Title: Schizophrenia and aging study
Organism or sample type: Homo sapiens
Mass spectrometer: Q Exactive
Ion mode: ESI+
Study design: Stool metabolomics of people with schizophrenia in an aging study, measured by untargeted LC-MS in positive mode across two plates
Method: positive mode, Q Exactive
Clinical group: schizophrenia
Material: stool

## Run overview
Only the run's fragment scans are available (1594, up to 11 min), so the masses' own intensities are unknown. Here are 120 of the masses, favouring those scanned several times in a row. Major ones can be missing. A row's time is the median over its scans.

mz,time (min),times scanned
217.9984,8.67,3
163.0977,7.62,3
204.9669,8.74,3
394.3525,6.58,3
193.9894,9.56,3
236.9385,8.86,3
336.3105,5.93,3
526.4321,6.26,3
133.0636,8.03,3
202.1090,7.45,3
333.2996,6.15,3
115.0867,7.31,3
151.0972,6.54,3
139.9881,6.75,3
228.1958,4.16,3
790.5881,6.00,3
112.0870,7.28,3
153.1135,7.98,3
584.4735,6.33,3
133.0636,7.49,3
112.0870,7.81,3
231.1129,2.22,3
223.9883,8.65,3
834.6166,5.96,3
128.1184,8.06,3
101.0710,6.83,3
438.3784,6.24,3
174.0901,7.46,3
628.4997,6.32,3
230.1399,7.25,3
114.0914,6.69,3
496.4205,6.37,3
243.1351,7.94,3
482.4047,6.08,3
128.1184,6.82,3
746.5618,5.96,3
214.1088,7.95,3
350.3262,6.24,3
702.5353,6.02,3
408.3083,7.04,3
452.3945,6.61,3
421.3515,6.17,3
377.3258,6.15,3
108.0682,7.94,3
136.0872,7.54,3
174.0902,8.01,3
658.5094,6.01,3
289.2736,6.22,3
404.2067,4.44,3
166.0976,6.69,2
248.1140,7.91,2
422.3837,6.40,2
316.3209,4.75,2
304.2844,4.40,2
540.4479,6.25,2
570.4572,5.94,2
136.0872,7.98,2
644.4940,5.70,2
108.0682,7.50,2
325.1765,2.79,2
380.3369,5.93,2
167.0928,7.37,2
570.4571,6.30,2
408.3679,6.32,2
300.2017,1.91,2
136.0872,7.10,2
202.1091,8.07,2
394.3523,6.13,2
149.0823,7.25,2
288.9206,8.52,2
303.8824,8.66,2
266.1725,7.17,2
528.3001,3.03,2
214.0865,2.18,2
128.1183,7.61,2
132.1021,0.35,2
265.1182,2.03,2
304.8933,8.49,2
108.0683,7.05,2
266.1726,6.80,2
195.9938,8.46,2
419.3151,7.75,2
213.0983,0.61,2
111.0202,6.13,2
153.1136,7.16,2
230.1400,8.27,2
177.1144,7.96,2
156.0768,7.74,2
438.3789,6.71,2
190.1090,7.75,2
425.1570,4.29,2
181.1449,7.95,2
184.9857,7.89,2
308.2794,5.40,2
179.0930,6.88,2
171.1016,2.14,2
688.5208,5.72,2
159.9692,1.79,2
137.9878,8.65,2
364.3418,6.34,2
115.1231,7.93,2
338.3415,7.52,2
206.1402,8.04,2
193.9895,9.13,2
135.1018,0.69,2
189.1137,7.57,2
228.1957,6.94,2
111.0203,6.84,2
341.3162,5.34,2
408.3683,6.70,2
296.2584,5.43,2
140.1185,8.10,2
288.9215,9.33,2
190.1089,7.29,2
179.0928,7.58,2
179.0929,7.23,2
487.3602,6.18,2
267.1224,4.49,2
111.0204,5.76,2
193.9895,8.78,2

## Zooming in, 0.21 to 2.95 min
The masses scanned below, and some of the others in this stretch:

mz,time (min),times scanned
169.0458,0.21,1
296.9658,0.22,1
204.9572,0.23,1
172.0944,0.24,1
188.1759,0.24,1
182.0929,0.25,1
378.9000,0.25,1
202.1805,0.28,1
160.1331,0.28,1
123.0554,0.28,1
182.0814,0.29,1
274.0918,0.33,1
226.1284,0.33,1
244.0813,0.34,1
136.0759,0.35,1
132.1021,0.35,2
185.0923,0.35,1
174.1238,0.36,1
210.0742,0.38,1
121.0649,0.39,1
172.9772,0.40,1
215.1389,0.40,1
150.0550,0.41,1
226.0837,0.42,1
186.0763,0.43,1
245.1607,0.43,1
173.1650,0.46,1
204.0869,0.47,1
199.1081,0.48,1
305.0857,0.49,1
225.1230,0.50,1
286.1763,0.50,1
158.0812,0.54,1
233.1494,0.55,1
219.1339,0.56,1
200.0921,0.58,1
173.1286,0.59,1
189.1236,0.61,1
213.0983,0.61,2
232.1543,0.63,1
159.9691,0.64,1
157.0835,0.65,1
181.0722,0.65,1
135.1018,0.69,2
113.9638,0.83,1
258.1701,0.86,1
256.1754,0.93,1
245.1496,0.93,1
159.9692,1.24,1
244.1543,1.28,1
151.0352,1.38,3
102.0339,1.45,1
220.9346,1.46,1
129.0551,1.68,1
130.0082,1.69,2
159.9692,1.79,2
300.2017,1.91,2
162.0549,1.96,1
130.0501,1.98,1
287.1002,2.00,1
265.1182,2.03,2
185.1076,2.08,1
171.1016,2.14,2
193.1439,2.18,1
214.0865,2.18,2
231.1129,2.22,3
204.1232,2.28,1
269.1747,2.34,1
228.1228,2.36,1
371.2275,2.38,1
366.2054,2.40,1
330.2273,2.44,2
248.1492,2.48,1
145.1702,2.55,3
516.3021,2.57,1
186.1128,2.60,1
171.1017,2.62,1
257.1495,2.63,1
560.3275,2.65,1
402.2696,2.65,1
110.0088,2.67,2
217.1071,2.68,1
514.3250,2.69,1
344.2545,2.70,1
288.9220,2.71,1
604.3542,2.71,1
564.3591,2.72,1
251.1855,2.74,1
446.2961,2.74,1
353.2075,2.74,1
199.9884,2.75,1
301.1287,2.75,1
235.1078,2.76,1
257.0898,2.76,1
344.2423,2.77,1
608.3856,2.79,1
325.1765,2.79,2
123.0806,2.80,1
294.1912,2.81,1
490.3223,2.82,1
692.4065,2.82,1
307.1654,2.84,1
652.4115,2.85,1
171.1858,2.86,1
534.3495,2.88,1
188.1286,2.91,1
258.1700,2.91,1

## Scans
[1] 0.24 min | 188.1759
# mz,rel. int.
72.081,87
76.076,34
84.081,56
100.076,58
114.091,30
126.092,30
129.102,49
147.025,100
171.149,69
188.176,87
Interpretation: [M+H]+ of C9H21N3O; best candidate, uncertain: N1-Acetylspermidine, CC(=O)NCCCNCCCCN. Confidence 0.54. Likely class: Carboximidic acids and derivatives.
Fragment ions:
188.176 C9H22N3O+ (precursor)
171.149 C9H19N2O+ (loss of NH3)
129.102 C6H13N2O+ (loss of C3H9N)
114.091 C6H12NO+ (loss of C3H10N2)
100.076 C5H10NO+ (loss of C4H12N2)
84.081 C5H10N+
76.076 C3H10NO+
72.081 C4H10N+
Candidates for C9H21N3O [M+H]+, with the chance of each:
0.54 N1-Acetylspermidine, CC(=O)NCCCNCCCCN
0.46 not listed

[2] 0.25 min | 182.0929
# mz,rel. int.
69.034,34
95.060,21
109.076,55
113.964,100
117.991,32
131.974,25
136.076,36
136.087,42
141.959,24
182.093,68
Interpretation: Best ion formula, uncertain: C8H12N3O2+. The call may need more than this one scan.

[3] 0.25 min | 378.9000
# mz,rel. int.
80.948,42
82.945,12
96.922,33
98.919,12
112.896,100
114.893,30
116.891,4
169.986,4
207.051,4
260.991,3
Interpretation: Reads as inorganic or metal-containing ion. Confidence 0.80.

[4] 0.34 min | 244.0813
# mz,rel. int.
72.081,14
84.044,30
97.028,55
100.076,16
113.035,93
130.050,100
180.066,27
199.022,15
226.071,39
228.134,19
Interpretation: Ion C10H14NO6+, likely [M+H]+ of C10H13NO6; structure open. Confidence 0.81.
Fragment ions:
226.071 C10H12NO5+ (loss of H2O)
180.066 C9H10NO3+ (loss of CH2O2 + H2O)
130.050 C5H8NO3+
100.076 C5H10NO+
97.028 C5H5O2+
84.044 C4H6NO+
72.081 C4H10N+

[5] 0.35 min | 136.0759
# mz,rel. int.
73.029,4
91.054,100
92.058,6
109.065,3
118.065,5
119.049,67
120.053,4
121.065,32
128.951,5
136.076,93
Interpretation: The ion is C8H10NO+. May be an in-source fragment. Confidence 1.00.
Fragment ions:
136.076 C8H10NO+ (precursor)
119.049 C8H7O+ (loss of NH3)
118.065 C8H8N+ (loss of H2O)
91.054 C7H7+ (loss of CH3NO)

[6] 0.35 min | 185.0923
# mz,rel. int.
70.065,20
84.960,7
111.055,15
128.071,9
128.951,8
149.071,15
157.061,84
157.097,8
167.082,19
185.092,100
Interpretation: Ion C8H13N2O3+, likely [M+H]+ of C8H12N2O3; structure open. Confidence 0.71.
Fragment ions:
185.092 C8H13N2O3+ (precursor)
167.082 C8H11N2O2+ (loss of H2O)
157.097 C7H13N2O2+ (loss of CO)
157.061 C6H9N2O3+ (loss of C2H4)
149.071 C8H9N2O+ (loss of 2 H2O)
128.071 C6H10NO2+ (loss of C2H3NO)
111.055 C5H7N2O+ (loss of C3H6O2)
70.065 C4H8N+

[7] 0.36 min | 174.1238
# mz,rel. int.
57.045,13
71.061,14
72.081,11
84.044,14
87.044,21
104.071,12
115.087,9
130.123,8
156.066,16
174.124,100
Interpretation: Ion C7H16N3O2+, likely [M+H]+ of C7H15N3O2; structure open. Confidence 0.91.
Fragment ions:
174.124 C7H16N3O2+ (precursor)
115.087 C5H11N2O+ (loss of C2H5NO)
104.071 C4H10NO2+ (loss of C3H6N2)
87.044 C4H7O2+ (loss of C3H9N3)
84.044 C4H6NO+ (loss of C3H10N2O)
72.081 C4H10N+
71.061 C3H7N2+
57.045 C2H5N2+
Candidates for C7H15N3O2 [M+H]+, with the chance of each:
0.21 CN=C(NC)NCCCC(=O)O (in silico)
0.79 not listed

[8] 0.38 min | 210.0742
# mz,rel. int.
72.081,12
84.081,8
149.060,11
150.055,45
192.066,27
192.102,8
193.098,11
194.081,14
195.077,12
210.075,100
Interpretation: Best ion formula, uncertain: C8H13NNaO4+. Another ion of the same compound would help confirm this. Confidence 0.87.
Fragment ions:
210.075 C8H13NNaO4+ (precursor)
150.055 C8H8NO2+
84.081 C5H10N+
72.081 C4H10N+

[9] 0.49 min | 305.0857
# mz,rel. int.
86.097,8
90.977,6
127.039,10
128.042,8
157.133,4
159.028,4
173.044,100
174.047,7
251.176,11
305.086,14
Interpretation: Ion C11H14N4NaO5+, likely [M+Na]+ of C11H14N4O5; structure open. Confidence 0.84.
Fragment ions:
305.086 C11H14N4NaO5+ (precursor)
173.044 C6H6N4NaO+
159.028 C5H4N4NaO+
127.039 C6H7O3+
86.097 C5H12N+
Candidates for C11H14N4O5 [M+Na]+, with the chance of each:
0.07 1-Methylinosine, Cn1cnc2c(ncn2C2OC(CO)C(O)C2O)c1=O
0.03 6-O-methylinosine, COc1ncnc2c1ncn2C1OC(CO)C(O)C1O
0.90 not listed

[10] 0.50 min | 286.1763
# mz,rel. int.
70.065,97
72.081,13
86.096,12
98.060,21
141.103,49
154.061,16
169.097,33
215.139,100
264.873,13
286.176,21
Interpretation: Tentatively Ala-Pro-Val, CC(N)C(=O)N1CCCC1C(=O)NC(C(=O)O)C(C)C or a related isomer (C13H23N3O4, [M+H]+). Confidence 0.62.
Fragment ions:
286.176 C13H24N3O4+ (precursor)
215.139 C10H19N2O3+ (loss of C3H5NO)
169.097 C8H13N2O2+
154.061 C6H8N3O2+
141.103 C7H13N2O+
98.060 C5H8NO+
86.096 C5H12N+
72.081 C4H10N+
70.065 C4H8N+

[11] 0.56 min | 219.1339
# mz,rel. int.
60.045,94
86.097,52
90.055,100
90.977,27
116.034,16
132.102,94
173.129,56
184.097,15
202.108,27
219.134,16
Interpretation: Tentatively Serylleucine, CC(C)CC(NC(=O)C(N)CO)C(=O)O or a related isomer (C9H18N2O4, [M+H]+). Confidence 0.63.
Fragment ions:
219.134 C9H19N2O4+ (precursor)
202.108 C9H16NO4+ (loss of NH3)
184.097 C9H14NO3+ (loss of H2O + NH3)
173.129 C8H17N2O2+ (loss of CH2O2)
132.102 C6H14NO2+ (loss of C3H5NO2)
116.034 C4H6NO3+
90.055 C3H8NO2+
86.097 C5H12N+
60.045 C2H6NO+
Candidates for C9H18N2O4 [M+H]+, with the chance of each:
0.20 Serylleucine, CC(C)CC(NC(=O)C(N)CO)C(=O)O
0.19 Ser-Ile, CCC(C)C(NC(=O)C(N)CO)C(=O)O
0.61 not listed

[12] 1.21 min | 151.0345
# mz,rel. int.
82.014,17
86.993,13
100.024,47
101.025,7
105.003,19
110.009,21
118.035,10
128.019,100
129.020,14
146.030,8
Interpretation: Reads as magnesium adduct ion (MgC5H7N2O2+). Confidence 0.79.

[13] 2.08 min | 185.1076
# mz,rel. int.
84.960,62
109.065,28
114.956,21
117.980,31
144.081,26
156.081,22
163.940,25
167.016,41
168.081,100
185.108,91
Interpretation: The ion is C12H13N2+. A better scan would help confirm this. Much of the strong signal is not assigned to this ion.

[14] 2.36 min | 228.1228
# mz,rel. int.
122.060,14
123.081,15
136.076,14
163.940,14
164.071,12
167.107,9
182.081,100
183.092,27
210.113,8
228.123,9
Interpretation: Ion C11H18NO4+, likely [M+H]+ of C11H17NO4; structure open. Confidence 0.70.
Fragment ions:
228.123 C11H18NO4+ (precursor)
210.113 C11H16NO3+ (loss of H2O)
182.081 C9H12NO3+ (loss of C2H6O)
167.107 C10H15O2+ (loss of CH3NO2)
164.071 C9H10NO2+
136.076 C8H10NO+ (loss of C3H8O3)
123.081 C8H11O+
122.060 C7H8NO+

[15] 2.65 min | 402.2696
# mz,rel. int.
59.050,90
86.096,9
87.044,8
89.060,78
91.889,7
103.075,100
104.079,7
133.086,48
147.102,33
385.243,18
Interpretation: [M+NH4]+ of C17H36O9; best candidate, uncertain: COCCOCCOCCOCCOCCOCCOCCOCCO. Confidence 0.69.
Fragment ions:
385.243 C17H37O9+ (loss of NH3)
147.102 C7H15O3+
133.086 C6H13O3+
103.075 C5H11O2+
89.060 C4H9O2+
87.044 C4H7O2+
59.050 C3H7O+
Candidates for C17H36O9 [M+NH4]+, with the chance of each:
0.69 COCCOCCOCCOCCOCCOCCOCCOCCO
0.31 not listed

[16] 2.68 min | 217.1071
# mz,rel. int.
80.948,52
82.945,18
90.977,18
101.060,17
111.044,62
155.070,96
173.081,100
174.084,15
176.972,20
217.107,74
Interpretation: Ion C10H17O5+, likely [M+H]+ of C10H16O5; structure open. Confidence 0.85.
Fragment ions:
217.107 C10H17O5+ (precursor)
173.081 C8H13O4+ (loss of C2H4O)
155.070 C8H11O3+ (loss of C2H6O2)
111.044 C6H7O2+
101.060 C5H9O2+
Candidates, with the chance of each:
0.19 Lactone G (AA-DEG), O=C1CCCCC(=O)OCCOCCO1 as [M+H]+
0.18 bis(2-hydroxyethyl) hexanedioate, O=C(CCCCC(=O)OCCO)OCCO as [M+H-H2O]+
0.08 6-[2-(2-hydroxyethoxy)ethoxy]-6-oxohexanoic acid, O=C(O)CCCCC(=O)OCCOCCO as [M+H-H2O]+
0.55 not listed

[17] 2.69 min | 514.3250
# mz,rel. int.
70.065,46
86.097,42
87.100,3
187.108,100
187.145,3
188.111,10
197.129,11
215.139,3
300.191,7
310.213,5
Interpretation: Best ion formula, uncertain: C24H44N5O7+. Confidence 0.67.
Fragment ions:
310.213 C16H28N3O3+
197.129 C10H17N2O2+
187.108 C8H15N2O3+
86.097 C5H12N+
70.065 C4H8N+

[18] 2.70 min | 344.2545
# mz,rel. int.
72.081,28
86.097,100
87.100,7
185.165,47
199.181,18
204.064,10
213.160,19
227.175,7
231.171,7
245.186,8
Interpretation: Tentatively Val-Leu-Ile, CCC(C)C(NC(=O)C(CC(C)C)NC(=O)C(N)C(C)C)C(=O)O or a related isomer (C17H33N3O4, [M+H]+). Confidence 0.51.
Fragment ions:
245.186 C12H25N2O3+ (loss of C5H9NO)
231.171 C11H23N2O3+
227.175 C12H23N2O2+
213.160 C11H21N2O2+
199.181 C11H23N2O+
185.165 C10H21N2O+
86.097 C5H12N+
72.081 C4H10N+

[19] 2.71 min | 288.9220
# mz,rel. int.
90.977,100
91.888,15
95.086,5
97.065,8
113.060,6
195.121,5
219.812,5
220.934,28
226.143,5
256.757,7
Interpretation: Reads as inorganic or metal-containing ion. Confidence 0.80.

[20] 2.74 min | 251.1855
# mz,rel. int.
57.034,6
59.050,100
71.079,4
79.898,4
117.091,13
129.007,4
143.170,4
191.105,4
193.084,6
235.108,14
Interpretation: [M+H]+ of C12H26O5; best candidate, uncertain: Tetrapropylene glycol, CC(O)COC(C)COC(C)COC(C)CO. Confidence 0.51. Likely class: Organooxygen compounds.
Fragment ions:
117.091 C6H13O2+
59.050 C3H7O+
57.034 C3H5O+
Candidates for C12H26O5 [M+H]+, with the chance of each:
0.51 Tetrapropylene glycol, CC(O)COC(C)COC(C)COC(C)CO
0.07 CC(O)COCC(C)OC(C)COCC(C)O
0.06 1-[2-[2-(2-hydroxypropoxy)propoxy]propoxy]propan-2-ol, CC(O)COCC(C)OCC(C)OCC(C)O
0.04 3-[3-[3-(3-hydroxypropoxy)propoxy]propoxy]propan-1-ol, OCCCOCCCOCCCOCCCO
0.32 not listed

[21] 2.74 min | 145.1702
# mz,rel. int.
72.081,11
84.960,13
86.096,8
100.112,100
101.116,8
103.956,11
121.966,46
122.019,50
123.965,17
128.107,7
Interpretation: Ion C8H21N2+, likely [M+H]+ of C8H20N2; structure open. Much of the strong signal is not assigned to this ion.

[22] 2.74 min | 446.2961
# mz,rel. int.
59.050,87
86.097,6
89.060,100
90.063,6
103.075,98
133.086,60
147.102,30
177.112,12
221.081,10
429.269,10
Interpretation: [M+NH4]+ of C19H40O10, probably nonaethylene glycol monomethyl ether, COCCOCCOCCOCCOCCOCCOCCOCCOCCO. Confidence 0.73.
Fragment ions:
429.269 C19H41O10+ (loss of NH3)
221.081 C12H13O4+
177.112 C8H17O4+
147.102 C7H15O3+ from *CCOCCOCCOC
133.086 C6H13O3+
103.075 C5H11O2+ from *CCOCCOC
89.060 C4H9O2+
59.050 C3H7O+
Candidates for C19H40O10 [M+NH4]+, with the chance of each:
0.73 nonaethylene glycol monomethyl ether, COCCOCCOCCOCCOCCOCCOCCOCCOCCO
0.27 not listed

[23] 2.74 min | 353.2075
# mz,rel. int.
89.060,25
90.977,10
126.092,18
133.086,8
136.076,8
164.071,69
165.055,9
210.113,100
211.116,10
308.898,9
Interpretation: Candidate ion formulas, none certain: C18H29N2O5+, score 0.19. By mass alone: 136.076 C8H10NO+, 133.086 C6H13O3+, 126.092 C7H12NO+, 89.060 C4H9O2+.

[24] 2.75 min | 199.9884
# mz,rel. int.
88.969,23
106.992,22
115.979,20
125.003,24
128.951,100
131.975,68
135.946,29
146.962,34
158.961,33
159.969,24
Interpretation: Reads as inorganic or metal-containing ion. Confidence 0.80.

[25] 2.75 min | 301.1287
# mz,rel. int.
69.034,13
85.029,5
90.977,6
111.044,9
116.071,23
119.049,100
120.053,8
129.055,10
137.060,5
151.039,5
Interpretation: [M+H]+ of C14H20O7; best candidate, uncertain: Cc1ccc(C(=O)OCC(O)C(O)C(O)C(O)CO)cc1. Confidence 0.60.
Fragment ions:
151.039 C8H7O3+
137.060 C8H9O2+
129.055 C6H9O3+
119.049 C8H7O+
111.044 C6H7O2+
85.029 C4H5O2+
69.034 C4H5O+
Candidates for C14H20O7 [M+H]+, with the chance of each:
0.60 Cc1ccc(C(=O)OCC(O)C(O)C(O)C(O)CO)cc1
0.04 Cc1ccccc1C(=O)OCC(O)C(O)C(O)C(O)CO
0.36 not listed

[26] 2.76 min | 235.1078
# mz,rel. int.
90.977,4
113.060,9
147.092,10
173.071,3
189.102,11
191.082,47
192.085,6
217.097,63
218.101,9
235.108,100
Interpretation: [M+H]+ of C12H14N2O3; best candidate, uncertain: 4-(2-hydroxyethyl)-6,7-dimethyl-1H-quinoxaline-2,3-dione, Cc1cc2[nH]c(=O)c(=O)n(CCO)c2cc1C. Confidence 0.55.
Fragment ions:
235.108 C12H15N2O3+ (precursor)
217.097 C12H13N2O2+ (loss of H2O)
191.082 C10H11N2O2+ (loss of C2H4O)
189.102 C11H13N2O+ (loss of CH2O2)
173.071 C10H9N2O+ (loss of C2H6O2)
147.092 C9H11N2+ (loss of C3H4O3)
113.060 C6H9O2+
Candidates for C12H14N2O3 [M+H]+, with the chance of each:
0.55 4-(2-hydroxyethyl)-6,7-dimethyl-1H-quinoxaline-2,3-dione, Cc1cc2[nH]c(=O)c(=O)n(CCO)c2cc1C
0.45 not listed

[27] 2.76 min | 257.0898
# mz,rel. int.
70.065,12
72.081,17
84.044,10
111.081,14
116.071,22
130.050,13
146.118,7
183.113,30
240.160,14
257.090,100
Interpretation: Appears at about the same time as scan 26, and the two masses fit one molecule, C12H14N2O3, as [M+H]+ there and [M+Na]+ here. The ion is then C12H14N2NaO3+.
Fragment ions:
257.090 C12H14N2NaO3+ (precursor)
130.050 C5H8NO3+
116.071 C5H10NO2+
111.081 C7H11O+
84.044 C4H6NO+
72.081 C4H10N+
70.065 C4H8N+

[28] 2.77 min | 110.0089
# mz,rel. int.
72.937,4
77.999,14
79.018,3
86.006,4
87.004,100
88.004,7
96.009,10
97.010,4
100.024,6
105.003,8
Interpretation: Reads as magnesium adduct ion (MgC3H4NO2+). Confidence 0.94.

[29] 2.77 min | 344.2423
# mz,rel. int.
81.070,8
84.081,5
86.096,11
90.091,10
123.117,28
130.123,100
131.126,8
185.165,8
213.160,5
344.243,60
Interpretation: Ion C18H34NO5+, likely [M+H]+ of C18H33NO5; structure open. Confidence 0.92.
Fragment ions:
344.243 C18H34NO5+ (precursor)
130.123 C7H16NO+
123.117 C9H15+
90.091 C4H12NO+
86.096 C5H12N+
84.081 C5H10N+
81.070 C6H9+

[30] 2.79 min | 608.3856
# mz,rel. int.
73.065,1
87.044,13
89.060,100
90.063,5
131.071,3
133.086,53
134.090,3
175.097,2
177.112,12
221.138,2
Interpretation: Level 3: C26H54O14 | [M+NH4]+ | HO-PEG13-OH or isomer | OCCOCCOCCOCCOCCOCCOCCOCCOCCOCCOCCOCCOCCO.
Fragment ions:
221.138 C10H21O5+
177.112 C8H17O4+
133.086 C6H13O3+
89.060 C4H9O2+
87.044 C4H7O2+
73.065 C4H9O+

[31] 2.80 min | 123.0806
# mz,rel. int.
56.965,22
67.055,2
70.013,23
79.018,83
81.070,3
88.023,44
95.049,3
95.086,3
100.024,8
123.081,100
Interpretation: Ion C8H11O+, likely [M+H]+ of C8H10O; structure open.

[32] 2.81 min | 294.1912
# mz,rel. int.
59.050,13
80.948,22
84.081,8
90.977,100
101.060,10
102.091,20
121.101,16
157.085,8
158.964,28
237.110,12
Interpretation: Best ion formula, uncertain: C13H28NO6+. Another ion of the same compound would help confirm this. Much of the strong signal is not assigned to this ion.

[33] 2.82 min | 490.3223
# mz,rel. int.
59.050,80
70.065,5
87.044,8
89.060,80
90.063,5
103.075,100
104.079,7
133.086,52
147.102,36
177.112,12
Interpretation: [M+NH4]+ of C21H44O11, probably COCCOCCOCCOCCOCCOCCOCCOCCOCCOCCO. Confidence 0.72.
Fragment ions:
177.112 C8H17O4+
147.102 C7H15O3+ from *CCOCCOCCOC
133.086 C6H13O3+
103.075 C5H11O2+ from *CCOCCOC
89.060 C4H9O2+
87.044 C4H7O2+
59.050 C3H7O+
Candidates for C21H44O11 [M+NH4]+, with the chance of each:
0.72 COCCOCCOCCOCCOCCOCCOCCOCCOCCOCCO
0.28 not listed

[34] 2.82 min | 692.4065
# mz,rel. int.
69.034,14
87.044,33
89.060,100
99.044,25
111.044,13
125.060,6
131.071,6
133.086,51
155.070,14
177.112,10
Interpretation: Ion C30H62NO16+, likely [M+NH4]+ of C30H58O16; structure open. Confidence 0.97.
Fragment ions:
177.112 C8H17O4+
155.070 C8H11O3+
133.086 C6H13O3+
131.071 C6H11O3+
125.060 C7H9O2+
111.044 C6H7O2+
99.044 C5H7O2+
89.060 C4H9O2+
87.044 C4H7O2+
69.034 C4H5O+

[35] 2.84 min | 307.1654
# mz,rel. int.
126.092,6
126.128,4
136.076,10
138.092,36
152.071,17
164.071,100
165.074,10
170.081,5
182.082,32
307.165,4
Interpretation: The ion is C16H23N2O4+. Confidence 0.99.
Fragment ions:
307.165 C16H23N2O4+ (precursor)
182.082 C9H12NO3+
170.081 C8H12NO3+
164.071 C9H10NO2+
152.071 C8H10NO2+
138.092 C8H12NO+
136.076 C8H10NO+
126.092 C7H12NO+

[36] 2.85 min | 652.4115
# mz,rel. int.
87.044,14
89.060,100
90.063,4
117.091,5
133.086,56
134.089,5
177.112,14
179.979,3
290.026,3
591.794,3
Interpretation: Formula C28H58O15, ion [M+NH4]+. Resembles HO-PEG14-OH (O(CCOCCOCCO)CCOCCOCCOCCOCCOCCOCCOCCOCCOCCOCCO) but not peak for peak; possibly an isomer.
Fragment ions:
177.112 C8H17O4+
133.086 C6H13O3+
117.091 C6H13O2+
89.060 C4H9O2+
87.044 C4H7O2+

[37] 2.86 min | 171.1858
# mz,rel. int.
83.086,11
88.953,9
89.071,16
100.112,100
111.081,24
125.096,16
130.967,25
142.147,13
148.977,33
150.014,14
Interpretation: Ion C10H23N2+, likely [M+H]+ of C10H22N2; structure open.

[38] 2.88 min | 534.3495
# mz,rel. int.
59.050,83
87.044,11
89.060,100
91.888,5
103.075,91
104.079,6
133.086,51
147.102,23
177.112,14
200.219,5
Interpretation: [M+NH4]+ of C23H48O12, probably COCCOCCOCCOCCOCCOCCOCCOCCOCCOCCOCCO. Confidence 0.72. Likely class: Organooxygen compounds.
Fragment ions:
177.112 C8H17O4+
147.102 C7H15O3+ from *CCOCCOCCOC
133.086 C6H13O3+
103.075 C5H11O2+ from *CCOCCOC
89.060 C4H9O2+
87.044 C4H7O2+
59.050 C3H7O+
Candidates for C23H48O12 [M+NH4]+, with the chance of each:
0.72 COCCOCCOCCOCCOCCOCCOCCOCCOCCOCCOCCO
0.28 not listed

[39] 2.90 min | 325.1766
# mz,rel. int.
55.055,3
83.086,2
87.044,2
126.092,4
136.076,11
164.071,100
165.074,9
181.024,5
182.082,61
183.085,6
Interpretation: Best ion formula, uncertain: C16H25N2O5+. The call may need more than this one scan. Confidence 0.58.
Fragment ions:
182.082 C9H12NO3+
181.024 C7H5N2O4+
164.071 C9H10NO2+
136.076 C8H10NO+
126.092 C7H12NO+

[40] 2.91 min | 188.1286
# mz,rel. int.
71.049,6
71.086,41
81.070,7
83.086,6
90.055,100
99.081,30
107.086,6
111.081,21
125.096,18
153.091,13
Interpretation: The ion is C9H18NO3+. Confidence 1.00.
Fragment ions:
153.091 C9H13O2+ (loss of H2O + NH3)
125.096 C8H13O+ (loss of CH5NO2)
111.081 C7H11O+ (loss of C2H7NO2)
107.086 C8H11+
99.081 C6H11O+ (loss of C3H7NO2)
90.055 C3H8NO2+ (loss of C6H10O)
83.086 C6H11+
81.070 C6H9+
71.086 C5H11+
71.049 C4H7O+

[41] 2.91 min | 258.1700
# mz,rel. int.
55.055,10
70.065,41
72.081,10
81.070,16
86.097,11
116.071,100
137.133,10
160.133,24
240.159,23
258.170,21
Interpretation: Ion C13H24NO4+, likely [M+H]+ of C13H23NO4; structure open. Confidence 0.87.
Fragment ions:
258.170 C13H24NO4+ (precursor)
240.159 C13H22NO3+ (loss of H2O)
160.133 C8H18NO2+ (loss of C5H6O2)
137.133 C10H17+
116.071 C5H10NO2+
86.097 C5H12N+
81.070 C6H9+
72.081 C4H10N+
70.065 C4H8N+
55.055 C4H7+
Candidates for C13H23NO4 [M+H]+, with the chance of each:
0.12 CCCCCC(O)CC(=O)N1CCCC1C(=O)O (in silico)
0.88 not listed

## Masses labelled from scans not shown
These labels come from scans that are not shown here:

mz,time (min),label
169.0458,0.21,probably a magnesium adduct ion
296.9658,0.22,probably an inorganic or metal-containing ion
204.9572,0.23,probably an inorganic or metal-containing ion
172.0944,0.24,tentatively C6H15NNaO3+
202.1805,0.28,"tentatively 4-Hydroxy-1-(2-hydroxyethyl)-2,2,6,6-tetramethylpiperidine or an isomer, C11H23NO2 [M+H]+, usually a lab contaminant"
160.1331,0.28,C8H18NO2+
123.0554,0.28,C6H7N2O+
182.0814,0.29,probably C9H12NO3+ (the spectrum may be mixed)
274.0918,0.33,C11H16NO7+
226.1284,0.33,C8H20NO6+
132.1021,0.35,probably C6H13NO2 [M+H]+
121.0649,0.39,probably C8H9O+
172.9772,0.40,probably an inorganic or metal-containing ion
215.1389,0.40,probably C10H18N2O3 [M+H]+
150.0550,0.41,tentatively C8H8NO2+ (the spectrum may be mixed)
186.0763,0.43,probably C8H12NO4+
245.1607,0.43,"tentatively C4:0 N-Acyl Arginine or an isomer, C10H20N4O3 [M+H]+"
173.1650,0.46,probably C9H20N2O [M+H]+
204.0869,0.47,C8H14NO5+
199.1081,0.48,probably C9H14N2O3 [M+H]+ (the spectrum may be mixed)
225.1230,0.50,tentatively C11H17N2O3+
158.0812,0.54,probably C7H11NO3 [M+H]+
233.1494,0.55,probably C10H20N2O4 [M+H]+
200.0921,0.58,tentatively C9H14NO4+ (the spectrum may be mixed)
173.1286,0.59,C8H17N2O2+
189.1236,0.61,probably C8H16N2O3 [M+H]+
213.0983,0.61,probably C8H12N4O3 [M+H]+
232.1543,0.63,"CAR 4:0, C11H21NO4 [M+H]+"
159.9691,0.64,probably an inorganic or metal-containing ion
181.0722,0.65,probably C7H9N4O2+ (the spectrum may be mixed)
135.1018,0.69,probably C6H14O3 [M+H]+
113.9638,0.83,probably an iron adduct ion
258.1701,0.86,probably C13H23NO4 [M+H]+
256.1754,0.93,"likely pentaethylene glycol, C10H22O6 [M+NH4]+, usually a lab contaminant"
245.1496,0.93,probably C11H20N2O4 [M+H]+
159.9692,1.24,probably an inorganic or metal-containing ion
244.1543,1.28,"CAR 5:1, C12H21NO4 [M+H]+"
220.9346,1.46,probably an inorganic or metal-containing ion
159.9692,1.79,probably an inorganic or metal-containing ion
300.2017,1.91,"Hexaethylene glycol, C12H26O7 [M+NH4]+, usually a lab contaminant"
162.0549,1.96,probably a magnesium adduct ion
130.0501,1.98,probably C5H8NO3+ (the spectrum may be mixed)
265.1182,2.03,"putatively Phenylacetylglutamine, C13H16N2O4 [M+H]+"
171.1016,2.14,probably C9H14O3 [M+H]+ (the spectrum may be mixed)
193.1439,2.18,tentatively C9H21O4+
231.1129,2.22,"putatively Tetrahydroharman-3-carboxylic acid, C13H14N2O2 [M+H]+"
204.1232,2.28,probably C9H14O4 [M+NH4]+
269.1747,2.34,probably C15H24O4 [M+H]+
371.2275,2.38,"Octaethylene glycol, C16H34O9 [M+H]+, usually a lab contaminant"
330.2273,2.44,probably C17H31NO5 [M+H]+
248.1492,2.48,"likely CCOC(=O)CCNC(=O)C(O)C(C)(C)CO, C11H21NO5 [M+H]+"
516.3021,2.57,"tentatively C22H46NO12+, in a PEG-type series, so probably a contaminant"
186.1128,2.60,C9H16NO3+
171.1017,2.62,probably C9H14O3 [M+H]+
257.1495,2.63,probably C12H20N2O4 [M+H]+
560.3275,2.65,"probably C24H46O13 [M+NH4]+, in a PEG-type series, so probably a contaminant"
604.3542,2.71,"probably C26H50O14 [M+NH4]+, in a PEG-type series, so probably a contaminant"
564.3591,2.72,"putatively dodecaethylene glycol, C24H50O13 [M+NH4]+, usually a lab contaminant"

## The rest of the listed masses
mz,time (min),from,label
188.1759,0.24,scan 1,"tentatively N1-Acetylspermidine, C9H21N3O [M+H]+"
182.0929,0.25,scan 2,tentatively C8H12N3O2+
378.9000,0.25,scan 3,probably an inorganic or metal-containing ion
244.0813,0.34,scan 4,probably C10H13NO6 [M+H]+
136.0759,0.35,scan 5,C8H10NO+
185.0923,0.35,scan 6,probably C8H12N2O3 [M+H]+
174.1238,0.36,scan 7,probably C7H15N3O2 [M+H]+
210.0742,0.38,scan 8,tentatively C8H13NNaO4+
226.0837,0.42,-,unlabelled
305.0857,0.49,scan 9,probably C11H14N4O5 [M+Na]+
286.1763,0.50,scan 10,"tentatively Ala-Pro-Val or an isomer, C13H23N3O4 [M+H]+"
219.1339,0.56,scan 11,"tentatively Serylleucine or an isomer, C9H18N2O4 [M+H]+"
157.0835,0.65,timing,probably [M+Na]+ of the molecule that gives 135.1018 (C6H14O3)
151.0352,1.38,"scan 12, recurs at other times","probably a magnesium adduct ion (perhaps background, or a peak's tail)"
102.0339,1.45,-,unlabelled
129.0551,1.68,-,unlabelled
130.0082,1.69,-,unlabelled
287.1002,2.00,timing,probably [M+Na]+ of the molecule that gives 265.1182 (putatively Phenylacetylglutamine)
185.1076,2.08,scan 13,probably C12H13N2+ (the spectrum may be mixed)
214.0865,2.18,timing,probably [M+H-NH3]+ of the molecule that gives 231.1129 (putatively Tetrahydroharman-3-carboxylic acid)
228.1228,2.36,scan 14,probably C11H17NO4 [M+H]+
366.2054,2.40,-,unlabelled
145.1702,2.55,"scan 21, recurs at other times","probably C8H20N2 [M+H]+ (the spectrum may be mixed) (perhaps background, or a peak's tail)"
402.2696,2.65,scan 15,"tentatively COCCOCCOCCOCCOCCOCCOCCOCCO, C17H36O9 [M+NH4]+, usually a lab contaminant"
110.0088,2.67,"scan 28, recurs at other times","probably a magnesium adduct ion (perhaps background, or a peak's tail)"
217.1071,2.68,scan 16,probably C10H16O5 [M+H]+
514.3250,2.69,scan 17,tentatively C24H44N5O7+
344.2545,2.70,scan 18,"tentatively Val-Leu-Ile or an isomer, C17H33N3O4 [M+H]+"
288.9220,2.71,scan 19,probably an inorganic or metal-containing ion
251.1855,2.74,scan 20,"tentatively Tetrapropylene glycol, C12H26O5 [M+H]+, usually a lab contaminant"
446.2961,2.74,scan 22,"likely nonaethylene glycol monomethyl ether, C19H40O10 [M+NH4]+, usually a lab contaminant"
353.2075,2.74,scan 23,unlabelled
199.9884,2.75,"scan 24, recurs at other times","probably an inorganic or metal-containing ion (perhaps background, or a peak's tail)"
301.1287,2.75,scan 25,"tentatively Cc1ccc(C(=O)OCC(O)C(O)C(O)C(O)CO)cc1, C14H20O7 [M+H]+"
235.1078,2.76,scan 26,"tentatively 4-(2-hydroxyethyl)-6,7-dimethyl-1H-quinoxaline-2,3-dione, C12H14N2O3 [M+H]+"
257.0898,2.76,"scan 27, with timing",probably [M+Na]+ of the molecule that gives 235.1078 (C12H14N2O3)
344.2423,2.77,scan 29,probably C18H33NO5 [M+H]+
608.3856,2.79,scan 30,"tentatively HO-PEG13-OH or an isomer, C26H54O14 [M+NH4]+, usually a lab contaminant"
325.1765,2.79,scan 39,tentatively C16H25N2O5+
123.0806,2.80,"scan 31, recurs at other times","probably C8H10O [M+H]+ (perhaps background, or a peak's tail)"
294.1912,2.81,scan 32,tentatively C13H28NO6+ (the spectrum may be mixed)
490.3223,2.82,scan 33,"likely COCCOCCOCCOCCOCCOCCOCCOCCOCCOCCO, C21H44O11 [M+NH4]+, usually a lab contaminant"
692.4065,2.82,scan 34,"probably C30H58O16 [M+NH4]+, in a PEG-type series, so probably a contaminant"
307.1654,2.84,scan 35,C16H23N2O4+
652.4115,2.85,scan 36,"tentatively HO-PEG14-OH or an isomer, C28H58O15 [M+NH4]+, usually a lab contaminant"
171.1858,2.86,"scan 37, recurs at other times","probably C10H22N2 [M+H]+ (perhaps background, or a peak's tail)"
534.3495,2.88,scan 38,"likely COCCOCCOCCOCCOCCOCCOCCOCCOCCOCCOCCO, C23H48O12 [M+NH4]+, usually a lab contaminant"
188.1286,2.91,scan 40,C9H18NO3+
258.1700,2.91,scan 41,probably C13H23NO4 [M+H]+

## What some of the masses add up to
- At 0.69 min, 2 masses probably come from one molecule, C6H14O3: 135.1018 [M+H]+ and 157.0835 [M+Na]+.
- At 2.03 min, 2 masses probably come from one molecule, putatively Phenylacetylglutamine (C13H16N2O4): 265.1182 [M+H]+ and 287.1002 [M+Na]+.
- At 2.22 min, 2 masses probably come from one molecule, putatively Tetrahydroharman-3-carboxylic acid (C13H14N2O2): 231.1129 [M+H]+ and 214.0865 [M+H-NH3]+.
- At 2.76 min, 2 masses probably come from one molecule, tentatively 4-(2-hydroxyethyl)-6,7-dimethyl-1H-quinoxaline-2,3-dione (C12H14N2O3): 235.1078 [M+H]+ and 257.0898 [M+Na]+.